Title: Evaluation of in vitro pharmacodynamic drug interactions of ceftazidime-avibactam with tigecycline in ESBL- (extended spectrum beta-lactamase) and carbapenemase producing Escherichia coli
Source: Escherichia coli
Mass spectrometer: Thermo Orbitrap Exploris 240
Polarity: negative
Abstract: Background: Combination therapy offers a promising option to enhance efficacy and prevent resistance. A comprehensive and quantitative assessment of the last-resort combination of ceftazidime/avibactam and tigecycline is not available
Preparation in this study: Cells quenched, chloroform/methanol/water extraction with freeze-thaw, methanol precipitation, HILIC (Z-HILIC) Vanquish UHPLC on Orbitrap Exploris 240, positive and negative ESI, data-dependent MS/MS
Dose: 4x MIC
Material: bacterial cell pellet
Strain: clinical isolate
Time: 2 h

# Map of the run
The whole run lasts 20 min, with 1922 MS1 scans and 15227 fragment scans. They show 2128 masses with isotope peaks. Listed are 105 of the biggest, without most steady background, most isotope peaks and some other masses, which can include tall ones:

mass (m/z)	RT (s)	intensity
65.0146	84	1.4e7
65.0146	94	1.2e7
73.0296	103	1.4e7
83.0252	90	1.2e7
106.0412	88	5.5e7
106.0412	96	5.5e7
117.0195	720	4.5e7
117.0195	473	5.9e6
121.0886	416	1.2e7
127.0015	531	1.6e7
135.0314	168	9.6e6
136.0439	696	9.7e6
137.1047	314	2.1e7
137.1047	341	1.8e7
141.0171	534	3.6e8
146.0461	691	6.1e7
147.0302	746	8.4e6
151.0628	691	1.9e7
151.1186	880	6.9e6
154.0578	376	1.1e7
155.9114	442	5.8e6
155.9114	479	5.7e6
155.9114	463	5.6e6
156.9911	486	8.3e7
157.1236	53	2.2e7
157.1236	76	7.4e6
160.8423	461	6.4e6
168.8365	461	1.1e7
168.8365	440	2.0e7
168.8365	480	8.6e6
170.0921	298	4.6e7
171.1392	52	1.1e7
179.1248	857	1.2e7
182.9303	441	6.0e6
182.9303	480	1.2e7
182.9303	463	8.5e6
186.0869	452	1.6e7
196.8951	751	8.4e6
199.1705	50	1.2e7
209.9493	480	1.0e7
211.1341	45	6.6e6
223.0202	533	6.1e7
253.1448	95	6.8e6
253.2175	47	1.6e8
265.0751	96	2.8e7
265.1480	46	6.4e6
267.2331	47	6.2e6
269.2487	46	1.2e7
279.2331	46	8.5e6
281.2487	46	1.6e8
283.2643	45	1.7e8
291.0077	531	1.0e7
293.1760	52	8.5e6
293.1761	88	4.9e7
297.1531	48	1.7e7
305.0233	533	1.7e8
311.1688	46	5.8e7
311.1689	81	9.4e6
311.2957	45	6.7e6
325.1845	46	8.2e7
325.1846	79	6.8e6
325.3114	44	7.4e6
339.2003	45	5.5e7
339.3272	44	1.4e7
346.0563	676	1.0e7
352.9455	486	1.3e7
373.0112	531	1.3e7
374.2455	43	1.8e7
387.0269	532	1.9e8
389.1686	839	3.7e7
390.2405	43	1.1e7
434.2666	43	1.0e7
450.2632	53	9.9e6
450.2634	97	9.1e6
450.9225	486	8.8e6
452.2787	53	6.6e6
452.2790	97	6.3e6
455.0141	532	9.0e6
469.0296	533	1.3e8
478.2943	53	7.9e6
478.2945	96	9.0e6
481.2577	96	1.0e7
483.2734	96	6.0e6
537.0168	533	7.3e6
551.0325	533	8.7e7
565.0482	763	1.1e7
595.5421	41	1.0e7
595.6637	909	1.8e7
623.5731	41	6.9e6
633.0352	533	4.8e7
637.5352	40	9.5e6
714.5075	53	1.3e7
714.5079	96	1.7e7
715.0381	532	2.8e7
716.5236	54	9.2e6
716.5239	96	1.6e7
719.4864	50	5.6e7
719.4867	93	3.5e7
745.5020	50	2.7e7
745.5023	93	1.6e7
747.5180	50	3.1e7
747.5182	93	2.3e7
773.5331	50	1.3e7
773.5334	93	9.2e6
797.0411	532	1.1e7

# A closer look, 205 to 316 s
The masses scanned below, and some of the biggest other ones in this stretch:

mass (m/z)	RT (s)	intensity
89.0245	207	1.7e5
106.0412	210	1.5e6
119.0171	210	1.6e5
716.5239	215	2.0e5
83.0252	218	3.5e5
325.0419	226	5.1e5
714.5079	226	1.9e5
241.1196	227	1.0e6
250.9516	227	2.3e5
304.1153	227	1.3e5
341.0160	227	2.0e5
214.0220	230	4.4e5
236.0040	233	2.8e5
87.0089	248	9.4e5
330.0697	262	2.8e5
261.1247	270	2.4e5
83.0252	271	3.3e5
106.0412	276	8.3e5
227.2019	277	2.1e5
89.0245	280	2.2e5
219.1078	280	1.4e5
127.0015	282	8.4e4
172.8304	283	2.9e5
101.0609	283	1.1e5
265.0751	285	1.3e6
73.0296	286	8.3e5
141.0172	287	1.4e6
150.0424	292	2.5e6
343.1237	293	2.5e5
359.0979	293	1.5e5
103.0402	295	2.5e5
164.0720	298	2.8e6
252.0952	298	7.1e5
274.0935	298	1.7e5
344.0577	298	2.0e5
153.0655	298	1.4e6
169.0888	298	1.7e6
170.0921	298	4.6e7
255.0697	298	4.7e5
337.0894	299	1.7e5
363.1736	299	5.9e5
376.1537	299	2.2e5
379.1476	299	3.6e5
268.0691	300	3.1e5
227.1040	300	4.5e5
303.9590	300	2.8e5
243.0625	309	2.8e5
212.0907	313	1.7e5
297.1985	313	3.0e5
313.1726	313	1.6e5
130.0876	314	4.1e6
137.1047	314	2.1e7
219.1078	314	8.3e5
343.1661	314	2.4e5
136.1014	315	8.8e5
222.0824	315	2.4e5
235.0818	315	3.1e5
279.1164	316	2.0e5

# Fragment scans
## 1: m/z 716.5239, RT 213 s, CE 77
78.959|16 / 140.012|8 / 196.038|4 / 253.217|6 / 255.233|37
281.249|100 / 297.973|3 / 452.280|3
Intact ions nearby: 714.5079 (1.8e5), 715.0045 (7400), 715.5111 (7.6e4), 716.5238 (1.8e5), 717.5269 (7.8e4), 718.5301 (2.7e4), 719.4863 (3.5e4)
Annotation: Lipid: PE 16:0_18:1 (C39H76NO8P, [M-H]-). Chain lengths come from the fragments; sn-positions and double-bond positions are open.
Assigned peaks: 78.959 O3P- | 140.012 C2H7NO4P- | 253.217 C16H29O2- | 255.233 C16H31O2- | 281.249 C18H33O2-

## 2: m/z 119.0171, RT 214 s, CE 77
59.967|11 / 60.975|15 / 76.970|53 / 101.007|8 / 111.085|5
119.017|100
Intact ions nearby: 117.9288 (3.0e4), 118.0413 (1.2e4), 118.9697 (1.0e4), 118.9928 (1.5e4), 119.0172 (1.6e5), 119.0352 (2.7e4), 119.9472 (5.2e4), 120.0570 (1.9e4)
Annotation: Ion formula probably C4H7O2S-.
Assigned peaks: 60.975 CHOS- | 76.970 CHO2S- | 101.007 C4H5OS- | 119.017 precursor

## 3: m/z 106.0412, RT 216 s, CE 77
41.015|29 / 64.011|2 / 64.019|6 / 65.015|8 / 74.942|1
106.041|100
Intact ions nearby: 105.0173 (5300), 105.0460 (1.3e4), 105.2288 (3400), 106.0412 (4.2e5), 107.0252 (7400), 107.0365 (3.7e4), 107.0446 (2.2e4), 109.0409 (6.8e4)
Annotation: Likely formula C5H5N3 ([M-H]-, ion C5H4N3-).
Possible structures for C5H5N3 [M-H]- (probability): 5-ethynyl-1H-imidazol-2-amine, C#Cc1cnc(N)[nH]1, p=11% | CC(CC#N)=NC#N (in silico), p=4% | something else, p=85%
Assigned peaks: 64.019 C4H2N- | 65.015 C3HN2- | 106.041 precursor

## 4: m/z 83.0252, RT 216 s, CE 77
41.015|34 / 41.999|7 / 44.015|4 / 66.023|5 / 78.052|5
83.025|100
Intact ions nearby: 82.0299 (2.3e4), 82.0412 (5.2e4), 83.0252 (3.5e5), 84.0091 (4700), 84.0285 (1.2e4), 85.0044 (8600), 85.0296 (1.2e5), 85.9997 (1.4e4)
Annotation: The ion is C3H3N2O-.
Possible structures for C3H4N2O [M-H]- (probability): 1,3-Dihydroimidazol-2-one, O=c1[nH]cc[nH]1, p=28% | Cyanoacetamide, N#CCC(N)=O, p=4% | something else, p=68%
Assigned peaks: 41.999 CNO- | 44.015 CH2NO- | 66.023 C3H2N2-• | 83.025 precursor

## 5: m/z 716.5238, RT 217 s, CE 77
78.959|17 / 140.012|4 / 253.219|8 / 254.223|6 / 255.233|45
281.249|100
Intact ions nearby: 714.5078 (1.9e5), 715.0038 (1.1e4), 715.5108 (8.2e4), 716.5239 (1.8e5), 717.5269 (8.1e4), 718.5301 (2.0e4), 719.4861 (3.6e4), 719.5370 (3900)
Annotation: PE 16:0_18:1, C39H76NO8P, [M-H]-; phosphatidylethanolamine by its class-specific fragments.
Assigned peaks: 78.959 O3P- | 255.233 C16H31O2- | 281.249 C18H33O2-

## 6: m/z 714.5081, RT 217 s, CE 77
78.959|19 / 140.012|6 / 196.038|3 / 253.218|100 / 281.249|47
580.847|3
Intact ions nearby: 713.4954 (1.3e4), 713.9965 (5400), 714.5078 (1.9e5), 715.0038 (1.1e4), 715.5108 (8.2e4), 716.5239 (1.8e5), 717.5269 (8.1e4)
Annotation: The fragments point to phosphatidylethanolamine: PE 16:1_18:1, C39H74NO8P, [M-H]-. Double-bond positions are not determined.
Assigned peaks: 78.959 O3P- | 140.012 C2H7NO4P- | 253.218 C16H29O2- | 281.249 C18H33O2-

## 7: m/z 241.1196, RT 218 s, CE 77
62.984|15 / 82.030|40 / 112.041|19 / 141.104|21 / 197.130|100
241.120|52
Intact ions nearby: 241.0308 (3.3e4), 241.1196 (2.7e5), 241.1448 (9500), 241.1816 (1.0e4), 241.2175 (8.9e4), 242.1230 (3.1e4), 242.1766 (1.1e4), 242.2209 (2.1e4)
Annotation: Likely formula C11H18N2O4 ([M-H]-, ion C11H17N2O4-).
Possible structures for C11H18N2O4 [M-H]- (probability): Pyroglutamylleucine, CC(C)CC(NC(=O)C1CCC(=O)N1)C(=O)O, p=6% | PyroglutamylIsoleucine, CCC(C)C(NC(=O)C1CCC(=O)N1)C(=O)O, p=6% | something else, p=88%
Assigned peaks: 82.030 C4H4NO- | 112.041 C5H6NO2- | 141.104 C7H13N2O- | 197.130 C10H17N2O2- | 241.120 precursor

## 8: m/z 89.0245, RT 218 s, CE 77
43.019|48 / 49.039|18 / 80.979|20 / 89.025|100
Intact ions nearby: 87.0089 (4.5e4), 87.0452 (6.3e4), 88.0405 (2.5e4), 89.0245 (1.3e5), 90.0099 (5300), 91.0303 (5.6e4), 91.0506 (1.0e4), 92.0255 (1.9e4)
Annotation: The ion is C3H5O3-.
Assigned peaks: 43.019 C2H3O- | 89.025 precursor

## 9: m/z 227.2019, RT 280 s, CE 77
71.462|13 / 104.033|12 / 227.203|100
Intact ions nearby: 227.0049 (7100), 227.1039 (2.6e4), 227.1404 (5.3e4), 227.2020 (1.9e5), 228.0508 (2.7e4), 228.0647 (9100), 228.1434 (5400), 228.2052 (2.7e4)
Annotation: The ion is C14H27O2-. A better scan would help confirm this.

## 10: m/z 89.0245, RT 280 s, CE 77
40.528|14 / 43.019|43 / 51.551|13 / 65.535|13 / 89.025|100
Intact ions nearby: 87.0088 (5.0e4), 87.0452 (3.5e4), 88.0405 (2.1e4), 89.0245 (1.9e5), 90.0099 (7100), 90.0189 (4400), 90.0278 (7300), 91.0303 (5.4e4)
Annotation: The ion is C3H5O3-. A better scan would help confirm this.
Assigned peaks: 43.019 C2H3O- | 89.025 precursor

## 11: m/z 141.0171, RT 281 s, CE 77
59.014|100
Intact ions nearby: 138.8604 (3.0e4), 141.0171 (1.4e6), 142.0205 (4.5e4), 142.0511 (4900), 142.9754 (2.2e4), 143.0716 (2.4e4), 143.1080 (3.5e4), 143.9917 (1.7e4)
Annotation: Ion formula probably C4H6NaO4-. Another ion of the same compound would help confirm this.
Assigned peaks: 59.014 C2H3O2-

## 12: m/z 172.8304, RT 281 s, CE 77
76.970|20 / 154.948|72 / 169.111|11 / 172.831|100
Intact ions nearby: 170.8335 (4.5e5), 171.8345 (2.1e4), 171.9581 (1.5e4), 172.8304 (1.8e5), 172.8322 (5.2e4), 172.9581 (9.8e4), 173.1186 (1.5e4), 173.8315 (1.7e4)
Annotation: Likely inorganic or metal-containing ion. A better scan would help confirm this.

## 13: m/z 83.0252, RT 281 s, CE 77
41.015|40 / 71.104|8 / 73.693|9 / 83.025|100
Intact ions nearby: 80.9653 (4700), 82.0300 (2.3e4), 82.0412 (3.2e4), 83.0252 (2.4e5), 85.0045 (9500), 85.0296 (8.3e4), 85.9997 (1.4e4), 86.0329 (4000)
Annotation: The ion is C3H3N2O-. A better scan would help confirm this.
Possible structures for C3H4N2O [M-H]- (probability): 1,3-Dihydroimidazol-2-one, O=c1[nH]cc[nH]1, p=9% | Cyanoacetamide, N#CCC(N)=O, p=6% | 4H-1,3-oxazol-5-imine, N=C1CN=CO1, p=4% | something else, p=81%

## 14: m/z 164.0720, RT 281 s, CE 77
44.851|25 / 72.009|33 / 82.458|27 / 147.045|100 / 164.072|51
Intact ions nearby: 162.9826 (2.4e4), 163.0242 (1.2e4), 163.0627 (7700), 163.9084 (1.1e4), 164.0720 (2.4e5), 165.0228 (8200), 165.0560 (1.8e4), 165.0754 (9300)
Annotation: Phenylalanine, NC(Cc1ccccc1)C(=O)O; C9H11NO2, [M-H]-. No standard was run. Likely class: Carboxylic acids and derivatives.
Possible structures for C9H11NO2 [M-H]- (probability): Phenylalanine, NC(Cc1ccccc1)C(=O)O, p=97% | something else, p=3%
Assigned peaks: 72.009 C2H2NO2- | 147.045 C9H7O2- | 164.072 precursor

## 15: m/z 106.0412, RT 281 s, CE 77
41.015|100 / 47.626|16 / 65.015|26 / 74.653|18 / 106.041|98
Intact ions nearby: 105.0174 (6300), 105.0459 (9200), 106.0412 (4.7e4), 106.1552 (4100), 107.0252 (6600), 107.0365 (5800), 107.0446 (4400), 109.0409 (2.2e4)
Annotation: Likely formula C5H5N3 ([M-H]-, ion C5H4N3-).
Possible structures for C5H5N3 [M-H]- (probability): 5-ethynyl-1H-imidazol-2-amine, C#Cc1cnc(N)[nH]1, p=11% | CC(CC#N)=NC#N (in silico), p=4% | something else, p=85%
Assigned peaks: 65.015 C3HN2- | 106.041 precursor

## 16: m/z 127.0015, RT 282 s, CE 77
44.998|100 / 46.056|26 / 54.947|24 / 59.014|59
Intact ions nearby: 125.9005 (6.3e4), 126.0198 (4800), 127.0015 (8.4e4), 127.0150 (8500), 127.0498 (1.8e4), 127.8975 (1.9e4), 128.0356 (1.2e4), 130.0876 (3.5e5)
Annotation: Likely salt cluster ion: C3H4O4Na-. A better scan would help confirm this.

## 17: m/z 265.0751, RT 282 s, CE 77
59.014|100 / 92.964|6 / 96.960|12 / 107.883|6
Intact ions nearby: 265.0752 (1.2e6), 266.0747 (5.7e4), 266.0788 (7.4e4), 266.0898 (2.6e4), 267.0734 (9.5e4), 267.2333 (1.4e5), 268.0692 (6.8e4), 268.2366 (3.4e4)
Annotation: Likely formula C10H18O6S ([M-H]-, ion C10H17O6S-).
Assigned peaks: 59.014 C2H3O2- | 92.964 CHO3S- | 96.960 HO4S-

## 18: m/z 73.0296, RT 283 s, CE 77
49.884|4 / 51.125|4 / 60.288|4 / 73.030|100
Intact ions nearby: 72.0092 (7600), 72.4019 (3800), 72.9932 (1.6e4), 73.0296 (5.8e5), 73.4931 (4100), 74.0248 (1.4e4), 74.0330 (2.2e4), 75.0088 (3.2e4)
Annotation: The ion is C3H5O2-. A better scan would help confirm this.

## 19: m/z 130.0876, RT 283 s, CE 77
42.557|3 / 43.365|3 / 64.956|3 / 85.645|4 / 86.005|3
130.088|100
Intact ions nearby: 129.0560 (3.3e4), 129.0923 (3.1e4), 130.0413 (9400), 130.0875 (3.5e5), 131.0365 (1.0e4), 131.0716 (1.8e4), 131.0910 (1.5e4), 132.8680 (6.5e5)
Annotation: The ion is C6H12NO2-. A better scan would help confirm this.

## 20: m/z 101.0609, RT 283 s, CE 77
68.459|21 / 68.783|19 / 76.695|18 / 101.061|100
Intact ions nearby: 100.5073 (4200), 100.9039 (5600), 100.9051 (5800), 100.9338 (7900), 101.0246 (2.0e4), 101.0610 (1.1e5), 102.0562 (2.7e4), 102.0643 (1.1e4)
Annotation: Ion formula probably C5H9O2-. A better scan would help confirm this.

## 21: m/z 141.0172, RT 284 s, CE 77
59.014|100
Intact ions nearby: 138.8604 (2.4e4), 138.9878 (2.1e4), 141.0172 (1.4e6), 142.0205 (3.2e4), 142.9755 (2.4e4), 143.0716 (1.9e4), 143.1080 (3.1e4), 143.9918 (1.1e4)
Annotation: Ion formula probably C4H6NaO4-. Another ion of the same compound would help confirm this.
Assigned peaks: 59.014 C2H3O2-

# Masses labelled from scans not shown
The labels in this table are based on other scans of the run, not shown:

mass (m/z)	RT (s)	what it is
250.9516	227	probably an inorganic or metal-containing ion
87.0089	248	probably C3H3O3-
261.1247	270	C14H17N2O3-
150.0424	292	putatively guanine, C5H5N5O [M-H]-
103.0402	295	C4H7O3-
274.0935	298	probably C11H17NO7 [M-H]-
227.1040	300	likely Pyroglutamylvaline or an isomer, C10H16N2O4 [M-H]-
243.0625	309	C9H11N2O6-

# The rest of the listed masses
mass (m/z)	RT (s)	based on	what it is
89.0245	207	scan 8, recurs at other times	C3H5O3- (perhaps background, or a peak's tail)
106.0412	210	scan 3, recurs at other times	probably C5H5N3 [M-H]- (perhaps background, or a peak's tail)
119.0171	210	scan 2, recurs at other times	tentatively C4H7O2S- (perhaps background, or a peak's tail)
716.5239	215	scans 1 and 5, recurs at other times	PE 16:0_18:1, C39H76NO8P [M-H]- (perhaps background, or a peak's tail)
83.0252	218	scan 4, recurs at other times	C3H3N2O- (perhaps background, or a peak's tail)
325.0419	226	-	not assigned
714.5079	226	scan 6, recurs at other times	PE 16:1_18:1, C39H74NO8P [M-H]- (perhaps background, or a peak's tail)
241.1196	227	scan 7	probably C11H18N2O4 [M-H]-
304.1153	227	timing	probably [M+NO3]- of the molecule that gives 241.1196 (C11H18N2O4)
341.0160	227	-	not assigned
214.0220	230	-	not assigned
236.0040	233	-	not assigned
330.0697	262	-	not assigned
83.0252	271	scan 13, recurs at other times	probably C3H3N2O- (perhaps background, or a peak's tail)
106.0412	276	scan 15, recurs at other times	probably C5H5N3 [M-H]- (perhaps background, or a peak's tail)
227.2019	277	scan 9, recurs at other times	probably C14H27O2- (perhaps background, or a peak's tail)
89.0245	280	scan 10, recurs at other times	probably C3H5O3- (perhaps background, or a peak's tail)
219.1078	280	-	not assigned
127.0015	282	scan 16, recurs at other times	probably a salt cluster ion (perhaps background, or a peak's tail)
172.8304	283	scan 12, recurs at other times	probably an inorganic or metal-containing ion (perhaps background, or a peak's tail)
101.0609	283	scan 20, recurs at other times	tentatively C5H9O2- (perhaps background, or a peak's tail)
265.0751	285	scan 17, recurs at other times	probably C10H18O6S [M-H]- (perhaps background, or a peak's tail)
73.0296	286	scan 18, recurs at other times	probably C3H5O2- (perhaps background, or a peak's tail)
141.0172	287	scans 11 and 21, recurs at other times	tentatively C4H6NaO4- (perhaps background, or a peak's tail)
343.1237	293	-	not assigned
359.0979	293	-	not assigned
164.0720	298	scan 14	Phenylalanine, C9H11NO2 [M-H]-
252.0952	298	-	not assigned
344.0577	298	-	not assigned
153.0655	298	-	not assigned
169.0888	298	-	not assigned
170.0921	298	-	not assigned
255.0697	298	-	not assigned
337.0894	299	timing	probably [M+NO3]- of the molecule that gives 274.0935 (C11H17NO7)
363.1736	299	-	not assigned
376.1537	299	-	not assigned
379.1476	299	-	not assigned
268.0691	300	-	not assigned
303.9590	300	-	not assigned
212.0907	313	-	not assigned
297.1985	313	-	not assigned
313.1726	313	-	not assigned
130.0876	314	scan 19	probably C6H12NO2-
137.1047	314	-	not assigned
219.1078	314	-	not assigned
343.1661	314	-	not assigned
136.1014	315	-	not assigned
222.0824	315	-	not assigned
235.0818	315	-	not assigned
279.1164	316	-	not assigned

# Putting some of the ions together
- At 227 s, 2 masses probably come from one molecule, C11H18N2O4: 241.1196 [M-H]- and 304.1153 [M+NO3]-.
- At 298 s, 2 masses probably come from one molecule, C11H17NO7: 274.0935 [M-H]- and 337.0894 [M+NO3]-.